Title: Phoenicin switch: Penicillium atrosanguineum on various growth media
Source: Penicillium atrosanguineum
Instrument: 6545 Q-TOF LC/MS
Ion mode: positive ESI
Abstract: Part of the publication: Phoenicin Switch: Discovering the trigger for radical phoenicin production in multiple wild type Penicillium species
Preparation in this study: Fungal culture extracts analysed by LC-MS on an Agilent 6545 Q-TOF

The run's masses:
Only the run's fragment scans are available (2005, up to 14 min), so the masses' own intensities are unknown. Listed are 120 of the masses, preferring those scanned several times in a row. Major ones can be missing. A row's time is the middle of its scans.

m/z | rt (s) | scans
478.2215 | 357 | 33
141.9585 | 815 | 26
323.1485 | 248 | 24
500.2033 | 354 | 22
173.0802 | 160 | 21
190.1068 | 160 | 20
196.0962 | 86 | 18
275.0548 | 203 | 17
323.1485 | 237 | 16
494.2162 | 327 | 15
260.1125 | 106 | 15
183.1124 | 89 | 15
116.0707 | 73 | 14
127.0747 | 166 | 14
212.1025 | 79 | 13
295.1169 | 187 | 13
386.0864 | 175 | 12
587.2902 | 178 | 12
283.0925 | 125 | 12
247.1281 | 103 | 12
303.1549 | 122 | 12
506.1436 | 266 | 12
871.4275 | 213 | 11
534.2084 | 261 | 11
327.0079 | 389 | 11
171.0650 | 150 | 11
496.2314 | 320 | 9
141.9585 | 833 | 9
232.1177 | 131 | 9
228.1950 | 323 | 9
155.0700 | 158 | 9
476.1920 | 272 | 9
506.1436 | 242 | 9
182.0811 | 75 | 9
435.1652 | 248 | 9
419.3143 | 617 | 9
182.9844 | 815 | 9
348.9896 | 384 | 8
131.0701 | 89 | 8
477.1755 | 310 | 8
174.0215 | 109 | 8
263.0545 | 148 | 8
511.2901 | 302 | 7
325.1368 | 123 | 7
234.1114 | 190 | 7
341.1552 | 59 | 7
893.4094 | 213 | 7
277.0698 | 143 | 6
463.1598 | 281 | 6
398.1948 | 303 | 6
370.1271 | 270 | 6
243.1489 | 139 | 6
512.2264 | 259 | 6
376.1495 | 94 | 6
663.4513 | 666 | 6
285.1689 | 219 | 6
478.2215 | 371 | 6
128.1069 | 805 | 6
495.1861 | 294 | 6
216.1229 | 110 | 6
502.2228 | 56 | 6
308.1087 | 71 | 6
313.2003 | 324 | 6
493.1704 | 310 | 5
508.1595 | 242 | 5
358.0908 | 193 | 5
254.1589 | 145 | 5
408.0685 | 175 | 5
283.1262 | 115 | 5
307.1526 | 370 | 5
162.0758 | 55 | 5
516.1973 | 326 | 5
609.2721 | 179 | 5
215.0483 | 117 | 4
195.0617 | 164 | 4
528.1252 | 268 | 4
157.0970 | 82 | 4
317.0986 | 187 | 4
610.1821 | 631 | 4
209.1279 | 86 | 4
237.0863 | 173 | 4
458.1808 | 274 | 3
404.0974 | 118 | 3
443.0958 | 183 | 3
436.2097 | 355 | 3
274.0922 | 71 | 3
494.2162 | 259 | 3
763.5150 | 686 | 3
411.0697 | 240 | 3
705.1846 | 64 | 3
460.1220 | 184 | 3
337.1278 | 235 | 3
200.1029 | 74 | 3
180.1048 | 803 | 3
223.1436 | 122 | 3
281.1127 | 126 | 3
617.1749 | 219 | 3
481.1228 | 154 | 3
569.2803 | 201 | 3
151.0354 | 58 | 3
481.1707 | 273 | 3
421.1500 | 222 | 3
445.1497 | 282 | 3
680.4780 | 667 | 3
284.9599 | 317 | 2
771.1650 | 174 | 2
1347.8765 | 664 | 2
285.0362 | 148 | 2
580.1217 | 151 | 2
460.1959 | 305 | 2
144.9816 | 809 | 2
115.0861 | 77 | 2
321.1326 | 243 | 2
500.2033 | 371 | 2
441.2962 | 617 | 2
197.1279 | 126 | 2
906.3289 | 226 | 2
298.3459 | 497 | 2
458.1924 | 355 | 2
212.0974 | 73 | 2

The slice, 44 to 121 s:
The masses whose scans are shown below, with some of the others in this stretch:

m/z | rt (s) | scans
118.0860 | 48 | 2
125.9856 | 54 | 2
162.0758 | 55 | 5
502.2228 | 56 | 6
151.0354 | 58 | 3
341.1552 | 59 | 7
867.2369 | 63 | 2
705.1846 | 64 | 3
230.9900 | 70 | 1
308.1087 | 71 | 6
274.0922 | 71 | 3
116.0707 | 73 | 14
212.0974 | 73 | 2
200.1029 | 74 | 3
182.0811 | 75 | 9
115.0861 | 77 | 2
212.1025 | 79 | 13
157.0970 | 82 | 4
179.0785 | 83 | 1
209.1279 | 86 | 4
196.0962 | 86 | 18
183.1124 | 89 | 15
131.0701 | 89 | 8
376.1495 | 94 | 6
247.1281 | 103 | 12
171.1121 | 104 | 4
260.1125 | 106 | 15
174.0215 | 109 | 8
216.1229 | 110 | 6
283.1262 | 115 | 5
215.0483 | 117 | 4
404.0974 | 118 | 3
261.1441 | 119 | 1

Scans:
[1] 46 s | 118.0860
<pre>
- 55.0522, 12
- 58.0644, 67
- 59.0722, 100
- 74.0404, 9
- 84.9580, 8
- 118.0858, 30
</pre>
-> Ion formula C5H12NO2+; adduct and structure open.
Assigned peaks: m/z 58.0644 C3H8N+ (C2H4O2 lost); m/z 118.0858 C5H12NO2+ (precursor)

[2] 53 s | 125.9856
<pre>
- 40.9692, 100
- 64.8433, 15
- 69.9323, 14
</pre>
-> Likely inorganic or metal-containing ion. This scan alone may not settle the call.

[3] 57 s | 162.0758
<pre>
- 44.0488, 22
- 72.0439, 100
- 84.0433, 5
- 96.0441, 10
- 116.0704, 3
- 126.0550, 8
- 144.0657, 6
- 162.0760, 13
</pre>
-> Ion formula C6H12NO4+; adduct and structure open. Likely class: Organooxygen compounds. May be an in-source fragment.
Assigned peaks: m/z 44.0488 C2H6N+; m/z 72.0439 C3H6NO+ (C3H6O3 lost); m/z 84.0433 C4H6NO+ (C2H6O3 lost); m/z 96.0441 C5H6NO+; m/z 126.0550 C6H8NO2+ (2 H2O lost); m/z 144.0657 C6H10NO3+ (H2O lost); m/z 162.0760 C6H12NO4+ (precursor)

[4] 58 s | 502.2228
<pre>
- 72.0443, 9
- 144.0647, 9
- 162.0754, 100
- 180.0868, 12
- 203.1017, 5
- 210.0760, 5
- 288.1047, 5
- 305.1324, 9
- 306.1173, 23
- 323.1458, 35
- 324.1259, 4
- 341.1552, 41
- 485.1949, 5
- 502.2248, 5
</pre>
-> Likely formula C18H35N3O13 ([M+H]+, ion C18H36N3O13+). Likely class: Organooxygen compounds.
Assigned peaks: m/z 72.0443 C3H6NO+; m/z 144.0647 C6H10NO3+; m/z 162.0754 C6H12NO4+; m/z 180.0868 C6H14NO5+; m/z 203.1017 C8H15N2O4+; m/z 210.0760 C10H12NO4+; m/z 306.1173 C12H20NO8+; m/z 341.1552 C12H25N2O9+; m/z 502.2248 C18H36N3O13+ (precursor)
Possible structures for C18H35N3O13 [M+H]+ (probability): Chitintriose, NC(C=O)C(O)C(OC1OC(CO)C(OC2OC(CO)C(O)C(O)C2N)C(O)C1N)C(O)CO: 0.17; Glucosaminide, NC1C(OC2C(CO)OC(OC3C(CO)OC(O)C(N)C3O)C(N)C2O)OC(CO)C(O)C1O: 0.14; not listed: 0.69

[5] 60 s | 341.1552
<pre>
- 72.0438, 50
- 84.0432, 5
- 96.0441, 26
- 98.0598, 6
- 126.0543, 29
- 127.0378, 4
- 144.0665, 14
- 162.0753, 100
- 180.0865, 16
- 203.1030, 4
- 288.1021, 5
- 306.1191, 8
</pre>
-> Likely formula C12H24N2O9 ([M+H]+, ion C12H25N2O9+). Likely class: Organooxygen compounds.
Assigned peaks: m/z 72.0438 C3H6NO+; m/z 96.0441 C5H6NO+; m/z 98.0598 C5H8NO+; m/z 126.0543 C6H8NO2+; m/z 127.0378 C6H7O3+; m/z 162.0753 C6H12NO4+; m/z 180.0865 C6H14NO5+; m/z 203.1030 C8H15N2O4+

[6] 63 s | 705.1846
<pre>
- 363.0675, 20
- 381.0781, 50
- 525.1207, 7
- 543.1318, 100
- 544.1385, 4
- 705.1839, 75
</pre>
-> Likely formula C27H38O20 ([M+Na]+, ion C27H38NaO20+).
Assigned peaks: m/z 363.0675 C15H16NaO9+; m/z 381.0781 C15H18NaO10+; m/z 525.1207 C21H26NaO14+; m/z 543.1318 C21H28NaO15+; m/z 705.1839 C27H38NaO20+ (precursor)

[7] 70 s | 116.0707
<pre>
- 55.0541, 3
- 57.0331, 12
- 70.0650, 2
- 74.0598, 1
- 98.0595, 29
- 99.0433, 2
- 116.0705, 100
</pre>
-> Likely formula C5H9NO2 ([M+H]+, ion C5H10NO2+).
Assigned peaks: m/z 55.0541 C4H7+ (CH3NO2 lost); m/z 57.0331 C3H5O+ (C2H5NO lost); m/z 70.0650 C4H8N+ (CH2O2 lost); m/z 98.0595 C5H8NO+ (H2O lost); m/z 99.0433 C5H7O2+ (NH3 lost); m/z 116.0705 C5H10NO2+ (precursor)

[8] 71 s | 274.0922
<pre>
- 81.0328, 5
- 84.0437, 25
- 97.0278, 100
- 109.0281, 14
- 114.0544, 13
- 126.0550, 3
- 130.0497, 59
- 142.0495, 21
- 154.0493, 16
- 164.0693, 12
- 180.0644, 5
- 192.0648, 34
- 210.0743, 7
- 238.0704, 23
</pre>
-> Likely formula C11H15NO7 ([M+H]+, ion C11H16NO7+). Likely class: Carboxylic acids and derivatives.
Assigned peaks: m/z 81.0328 C5H5O+; m/z 84.0437 C4H6NO+; m/z 97.0278 C5H5O2+; m/z 109.0281 C6H5O2+; m/z 114.0544 C5H8NO2+; m/z 130.0497 C5H8NO3+; m/z 142.0495 C6H8NO3+; m/z 154.0493 C7H8NO3+; m/z 180.0644 C9H10NO3+ (C2H6O4 lost); m/z 192.0648 C10H10NO3+; m/z 238.0704 C11H12NO5+ (2 H2O lost)
Possible structures for C11H17NO8 [M+H-H2O]+ (probability): O=C(O)C1CCC(=O)N1CC1(O)OCC(O)C(O)C1O: 0.08; N-Fructosyl pyroglutamate, O=C(O)C1CCC(=O)N1CC1(O)OC(CO)C(O)C1O: 0.07; not listed: 0.85

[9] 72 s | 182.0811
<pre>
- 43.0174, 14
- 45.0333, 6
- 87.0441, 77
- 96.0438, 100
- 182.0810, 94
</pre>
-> Likely formula C9H12NO3 ([M]+, ion C9H12NO3+).
Assigned peaks: m/z 43.0174 C2H3O+; m/z 45.0333 C2H5O+; m/z 87.0441 C4H7O2+ (C5H5NO lost); m/z 96.0438 C5H6NO+ (C4H6O2 lost); m/z 182.0810 C9H12NO3+ (precursor)
Possible structures for C9H12NO3 [M]+ (probability): O=C(O)CCC[n+]1cccc(O)c1 (in silico): 0.20; not listed: 0.80

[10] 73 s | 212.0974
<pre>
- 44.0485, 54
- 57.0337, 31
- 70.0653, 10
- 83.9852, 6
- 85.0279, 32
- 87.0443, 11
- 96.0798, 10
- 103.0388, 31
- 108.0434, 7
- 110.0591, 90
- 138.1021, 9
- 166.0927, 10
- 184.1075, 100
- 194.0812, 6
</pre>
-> Mass differences fit CH2O2 to 166.0927. By mass alone: 138.1021 C7H12N3+. No formula scored well. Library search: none.

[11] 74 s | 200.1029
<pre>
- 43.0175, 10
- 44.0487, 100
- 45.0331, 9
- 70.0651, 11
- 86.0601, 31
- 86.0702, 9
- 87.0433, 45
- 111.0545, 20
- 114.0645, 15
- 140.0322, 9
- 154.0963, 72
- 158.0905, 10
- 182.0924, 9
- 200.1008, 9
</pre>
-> Tentative composition C8H14N3O3+.
Assigned peaks: m/z 43.0175 C2H3O+; m/z 44.0487 C2H6N+; m/z 45.0331 C2H5O+; m/z 70.0651 C4H8N+; m/z 86.0601 C4H8NO+; m/z 86.0702 C3H8N3+; m/z 87.0433 C4H7O2+; m/z 111.0545 C5H7N2O+ (C3H7NO2 lost); m/z 154.0963 C7H12N3O+ (CH2O2 lost); m/z 182.0924 C8H12N3O2+ (H2O lost); m/z 200.1008 C8H14N3O3+ (precursor)

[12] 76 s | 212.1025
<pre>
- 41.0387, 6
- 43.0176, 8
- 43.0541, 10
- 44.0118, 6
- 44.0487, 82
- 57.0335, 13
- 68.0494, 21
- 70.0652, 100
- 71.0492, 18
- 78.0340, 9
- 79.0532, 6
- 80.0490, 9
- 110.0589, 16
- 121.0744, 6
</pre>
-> Tentative composition C9H14N3O3+.
Assigned peaks: m/z 41.0387 C3H5+; m/z 43.0176 C2H3O+; m/z 43.0541 C3H7+; m/z 44.0487 C2H6N+; m/z 57.0335 C3H5O+; m/z 68.0494 C4H6N+; m/z 70.0652 C4H8N+; m/z 71.0492 C4H7O+; m/z 78.0340 C5H4N+; m/z 79.0532 C6H7+; m/z 80.0490 C5H6N+; m/z 110.0589 C6H8NO+

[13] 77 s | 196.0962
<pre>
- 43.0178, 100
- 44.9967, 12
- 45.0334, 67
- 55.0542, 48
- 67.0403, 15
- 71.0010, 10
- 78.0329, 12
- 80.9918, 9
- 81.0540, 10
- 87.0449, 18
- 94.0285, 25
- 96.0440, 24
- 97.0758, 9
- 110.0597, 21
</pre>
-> Ion formula C10H14NO3+; adduct and structure open.
Assigned peaks: m/z 43.0178 C2H3O+; m/z 44.9967 CHO2+; m/z 45.0334 C2H5O+; m/z 55.0542 C4H7+; m/z 78.0329 C5H4N+; m/z 87.0449 C4H7O2+; m/z 94.0285 C5H4NO+; m/z 96.0440 C5H6NO+; m/z 110.0597 C6H8NO+ (C4H6O2 lost)

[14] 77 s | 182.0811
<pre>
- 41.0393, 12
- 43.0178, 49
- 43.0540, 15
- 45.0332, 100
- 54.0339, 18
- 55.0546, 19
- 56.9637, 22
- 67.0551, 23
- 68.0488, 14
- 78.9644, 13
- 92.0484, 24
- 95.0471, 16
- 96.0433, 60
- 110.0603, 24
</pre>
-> Likely formula C9H12NO3 ([M]+, ion C9H12NO3+). This scan alone may not settle the call.
Assigned peaks: m/z 41.0393 C3H5+; m/z 43.0178 C2H3O+; m/z 43.0540 C3H7+; m/z 45.0332 C2H5O+; m/z 54.0339 C3H4N+; m/z 55.0546 C4H7+; m/z 67.0551 C5H7+; m/z 68.0488 C4H6N+; m/z 92.0484 C6H6N+ (C3H6O3 lost); m/z 96.0433 C5H6NO+ (C4H6O2 lost); m/z 110.0603 C6H8NO+ (C3H4O2 lost)
Possible structures for C9H12NO3 [M]+ (probability): COc1ccc[n+](CCC(=O)O)c1 (in silico): 0.11; COc1cc[n+](CCC(=O)O)cc1 (in silico): 0.05; not listed: 0.84

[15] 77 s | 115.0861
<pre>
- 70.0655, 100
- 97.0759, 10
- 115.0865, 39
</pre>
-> Ion formula C5H11N2O+; adduct and structure open. Likely class: Carboxylic acids and derivatives.
Assigned peaks: m/z 70.0655 C4H8N+ (CH3NO lost); m/z 97.0759 C5H9N2+ (H2O lost); m/z 115.0865 C5H11N2O+ (precursor)

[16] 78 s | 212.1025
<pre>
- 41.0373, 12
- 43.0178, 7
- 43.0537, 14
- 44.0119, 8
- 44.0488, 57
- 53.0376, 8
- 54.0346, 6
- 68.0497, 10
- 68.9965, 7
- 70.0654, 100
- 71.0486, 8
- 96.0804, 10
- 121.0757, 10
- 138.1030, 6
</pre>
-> Tentative composition C9H14N3O3+.
Assigned peaks: m/z 43.0178 C2H3O+; m/z 43.0537 C3H7+; m/z 44.0488 C2H6N+; m/z 53.0376 C4H5+; m/z 54.0346 C3H4N+; m/z 68.0497 C4H6N+; m/z 68.9965 C3HO2+; m/z 70.0654 C4H8N+; m/z 71.0486 C4H7O+; m/z 96.0804 C6H10N+; m/z 121.0757 C7H9N2+ (C2H5NO3 lost); m/z 138.1030 C7H12N3+ (C2H2O3 lost)

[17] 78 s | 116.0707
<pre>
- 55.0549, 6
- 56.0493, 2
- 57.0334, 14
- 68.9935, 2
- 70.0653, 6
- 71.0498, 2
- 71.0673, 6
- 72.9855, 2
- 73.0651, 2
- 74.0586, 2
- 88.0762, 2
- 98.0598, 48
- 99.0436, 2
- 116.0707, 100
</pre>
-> Likely formula C5H9NO2 ([M+H]+, ion C5H10NO2+).
Assigned peaks: m/z 55.0549 C4H7+ (CH3NO2 lost); m/z 57.0334 C3H5O+ (C2H5NO lost); m/z 70.0653 C4H8N+ (CH2O2 lost); m/z 71.0498 C4H7O+ (CH3NO lost); m/z 73.0651 C4H9O+ (HNCO lost); m/z 98.0598 C5H8NO+ (H2O lost); m/z 99.0436 C5H7O2+ (NH3 lost); m/z 116.0707 C5H10NO2+ (precursor)

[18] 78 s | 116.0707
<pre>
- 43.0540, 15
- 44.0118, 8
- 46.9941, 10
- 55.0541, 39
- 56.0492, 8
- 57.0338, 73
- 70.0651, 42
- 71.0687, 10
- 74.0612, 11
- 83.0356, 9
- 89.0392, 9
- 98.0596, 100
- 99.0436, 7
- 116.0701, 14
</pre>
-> Likely formula C5H9NO2 ([M+H]+, ion C5H10NO2+).
Assigned peaks: m/z 43.0540 C3H7+ (C2H3NO2 lost); m/z 55.0541 C4H7+ (CH3NO2 lost); m/z 56.0492 C3H6N+ (C2H4O2 lost); m/z 57.0338 C3H5O+ (C2H5NO lost); m/z 70.0651 C4H8N+ (CH2O2 lost); m/z 98.0596 C5H8NO+ (H2O lost); m/z 99.0436 C5H7O2+ (NH3 lost); m/z 116.0701 C5H10NO2+ (precursor)

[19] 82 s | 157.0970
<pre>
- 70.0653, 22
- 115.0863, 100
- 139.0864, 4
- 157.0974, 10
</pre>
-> Likely formula C7H12N2O2 ([M+H]+, ion C7H13N2O2+).
Assigned peaks: m/z 70.0653 C4H8N+ (C3H5NO2 lost); m/z 115.0863 C5H11N2O+ (C2H2O lost); m/z 157.0974 C7H13N2O2+ (precursor)
Possible structures for C7H12N2O2 [M+H]+ (probability): CC(=O)NC1CCCNC1=O: 0.33; not listed: 0.67

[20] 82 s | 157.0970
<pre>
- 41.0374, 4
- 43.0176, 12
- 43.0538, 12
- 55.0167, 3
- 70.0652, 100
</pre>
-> Likely formula C7H12N2O2 ([M+H]+, ion C7H13N2O2+).
Assigned peaks: m/z 43.0176 C2H3O+; m/z 43.0538 C3H7+; m/z 70.0652 C4H8N+ (C3H5NO2 lost)
Possible structures for C7H12N2O2 [M+H]+ (probability): CC(=O)NC1CCCNC1=O: 0.07; 1-acetylpyrrolidine-2-carboxamide, CC(=O)N1CCCC1C(N)=O: 0.04; not listed: 0.89

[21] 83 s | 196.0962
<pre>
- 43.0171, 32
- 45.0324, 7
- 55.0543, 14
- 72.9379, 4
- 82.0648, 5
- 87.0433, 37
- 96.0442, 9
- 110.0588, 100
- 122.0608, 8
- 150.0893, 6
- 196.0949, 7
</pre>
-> Ion formula C10H14NO3+; adduct and structure open.

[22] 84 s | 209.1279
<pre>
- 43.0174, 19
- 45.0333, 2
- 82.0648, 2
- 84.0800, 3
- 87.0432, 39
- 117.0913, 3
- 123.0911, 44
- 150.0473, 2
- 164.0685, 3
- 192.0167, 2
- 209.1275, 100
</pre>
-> Ion formula C11H17N2O2+; adduct and structure open.
Assigned peaks: m/z 43.0174 C2H3O+; m/z 45.0333 C2H5O+; m/z 84.0800 C5H10N+; m/z 87.0432 C4H7O2+; m/z 117.0913 C6H13O2+ (C5H4N2 lost); m/z 123.0911 C7H11N2+ (C4H6O2 lost); m/z 209.1275 C11H17N2O2+ (precursor)
Possible structures for C11H17N2O2 [M]+ (probability): CC(=O)OCC[n+]1ccc(N(C)C)cc1 (in silico): 0.13; CN(C)c1cc[n+](CCCC(=O)O)cc1 (in silico): 0.03; not listed: 0.84

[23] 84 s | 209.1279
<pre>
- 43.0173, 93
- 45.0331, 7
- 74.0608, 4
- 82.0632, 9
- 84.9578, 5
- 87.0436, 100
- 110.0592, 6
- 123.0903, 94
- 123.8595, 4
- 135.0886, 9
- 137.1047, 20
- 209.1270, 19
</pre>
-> Ion formula C11H17N2O2+; adduct and structure open. This scan alone may not settle the call.
Assigned peaks: m/z 43.0173 C2H3O+; m/z 45.0331 C2H5O+; m/z 74.0608 C3H8NO+; m/z 87.0436 C4H7O2+; m/z 110.0592 C6H8NO+ (C5H9NO lost); m/z 209.1270 C11H17N2O2+ (precursor)

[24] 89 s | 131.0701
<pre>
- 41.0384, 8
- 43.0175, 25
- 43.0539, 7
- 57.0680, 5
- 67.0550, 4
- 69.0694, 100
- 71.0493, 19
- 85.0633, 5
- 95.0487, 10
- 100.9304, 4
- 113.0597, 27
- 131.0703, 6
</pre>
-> Neutral formula C6H10O3 ([M+H]+); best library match Mevalolactone, SMILES CC1(O)CCOC(=O)C1. Compound class: Organoheterocyclic compounds > Lactones.
Assigned peaks: m/z 41.0384 C3H5+ (C3H6O3 lost); m/z 43.0175 C2H3O+ (C4H8O2 lost); m/z 43.0539 C3H7+ (C3H4O3 lost); m/z 67.0550 C5H7+ (CH2O2 + H2O lost); m/z 69.0694 C5H9+ (CH2O3 lost); m/z 71.0493 C4H7O+ (C2H4O2 lost); m/z 95.0487 C6H7O+ (2 H2O lost); m/z 113.0597 C6H9O2+ (H2O lost); m/z 131.0703 C6H11O3+ (precursor)

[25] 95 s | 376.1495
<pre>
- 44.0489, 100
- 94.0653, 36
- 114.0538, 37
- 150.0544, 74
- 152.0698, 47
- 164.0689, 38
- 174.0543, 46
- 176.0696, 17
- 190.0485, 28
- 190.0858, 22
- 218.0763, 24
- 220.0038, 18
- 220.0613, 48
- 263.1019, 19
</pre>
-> By mass alone: 150.0544 C8H8NO2+, 94.0653 C6H8N+. No formula scored well. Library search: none.

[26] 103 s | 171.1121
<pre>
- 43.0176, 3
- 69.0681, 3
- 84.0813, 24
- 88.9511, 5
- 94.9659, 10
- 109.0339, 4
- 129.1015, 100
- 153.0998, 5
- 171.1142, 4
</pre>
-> Ion formula C8H15N2O2+; adduct and structure open. Likely class: Carboxylic acids and derivatives.
Assigned peaks: m/z 84.0813 C5H10N+ (C3H5NO2 lost); m/z 129.1015 C6H13N2O+ (C2H2O lost); m/z 171.1142 C8H15N2O2+ (precursor)

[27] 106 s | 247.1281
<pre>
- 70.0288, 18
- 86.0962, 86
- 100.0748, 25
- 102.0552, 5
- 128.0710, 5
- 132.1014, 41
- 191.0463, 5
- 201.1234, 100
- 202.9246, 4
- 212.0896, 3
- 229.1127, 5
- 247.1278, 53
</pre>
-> Likely formula C10H18N2O5 ([M+H]+, ion C10H19N2O5+).
Assigned peaks: m/z 70.0288 C3H4NO+; m/z 86.0962 C5H12N+; m/z 100.0748 C5H10NO+; m/z 102.0552 C4H8NO2+; m/z 128.0710 C6H10NO2+; m/z 132.1014 C6H14NO2+; m/z 201.1234 C9H17N2O3+ (CH2O2 lost); m/z 247.1278 C10H19N2O5+ (precursor)
Possible structures for C10H18N2O5 [M+H]+ (probability): beta-Aspartylleucine, CC(C)CC(NC(=O)CC(N)C(=O)O)C(=O)O: 0.43; Asp-Ile, CCC(C)C(NC(=O)C(N)CC(=O)O)C(=O)O: 0.03; not listed: 0.54

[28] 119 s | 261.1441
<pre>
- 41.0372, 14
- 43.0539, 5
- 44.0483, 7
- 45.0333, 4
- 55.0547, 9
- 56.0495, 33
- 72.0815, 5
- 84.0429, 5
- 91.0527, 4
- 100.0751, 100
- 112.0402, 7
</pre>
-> Likely formula C11H20N2O5 ([M+H]+, ion C11H21N2O5+). This scan alone may not settle the call.
Assigned peaks: m/z 43.0539 C3H7+; m/z 45.0333 C2H5O+; m/z 55.0547 C4H7+; m/z 56.0495 C3H6N+; m/z 72.0815 C4H10N+; m/z 100.0751 C5H10NO+

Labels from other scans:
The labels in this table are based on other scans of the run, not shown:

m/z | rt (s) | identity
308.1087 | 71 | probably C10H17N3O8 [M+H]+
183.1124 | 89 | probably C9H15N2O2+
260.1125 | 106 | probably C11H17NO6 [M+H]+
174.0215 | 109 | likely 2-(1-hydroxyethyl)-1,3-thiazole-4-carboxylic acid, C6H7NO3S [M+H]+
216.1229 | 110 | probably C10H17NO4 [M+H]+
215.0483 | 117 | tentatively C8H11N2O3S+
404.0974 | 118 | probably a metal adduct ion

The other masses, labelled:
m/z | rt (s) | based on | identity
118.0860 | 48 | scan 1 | C5H12NO2+
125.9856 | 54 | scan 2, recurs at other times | probably an inorganic or metal-containing ion (perhaps background, or a peak's tail)
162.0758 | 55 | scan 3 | C6H12NO4+
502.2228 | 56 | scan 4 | probably C18H35N3O13 [M+H]+
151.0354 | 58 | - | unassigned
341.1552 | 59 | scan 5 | probably C12H24N2O9 [M+H]+
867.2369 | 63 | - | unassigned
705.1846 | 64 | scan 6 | probably C27H38O20 [M+Na]+
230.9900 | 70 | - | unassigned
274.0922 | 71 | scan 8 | probably C11H15NO7 [M+H]+
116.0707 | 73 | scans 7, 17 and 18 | probably C5H9NO2 [M+H]+
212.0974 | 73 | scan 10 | unassigned
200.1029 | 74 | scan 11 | tentatively C8H14N3O3+
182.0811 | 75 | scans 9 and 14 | probably C9H12NO3 [M]+
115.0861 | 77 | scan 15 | C5H11N2O+
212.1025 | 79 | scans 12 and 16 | tentatively C9H14N3O3+
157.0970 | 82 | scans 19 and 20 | probably C7H12N2O2 [M+H]+
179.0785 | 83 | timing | probably [M+Na]+ of the molecule that gives 157.0970 (C7H12N2O2)
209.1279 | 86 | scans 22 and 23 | C11H17N2O2+
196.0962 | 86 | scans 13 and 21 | C10H14NO3+
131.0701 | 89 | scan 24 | putatively Mevalolactone, C6H10O3 [M+H]+
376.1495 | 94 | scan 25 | unassigned
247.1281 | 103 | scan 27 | probably C10H18N2O5 [M+H]+
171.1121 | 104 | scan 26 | C8H15N2O2+
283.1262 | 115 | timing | probably [M+Na]+ of the molecule that gives 261.1441 (C11H20N2O5)
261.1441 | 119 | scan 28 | probably C11H20N2O5 [M+H]+

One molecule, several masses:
- At 82 s, 2 masses probably come from one molecule, C7H12N2O2: 157.0970 [M+H]+ and 179.0785 [M+Na]+.
- At 119 s, 2 masses probably come from one molecule, C11H20N2O5: 261.1441 [M+H]+ and 283.1262 [M+Na]+.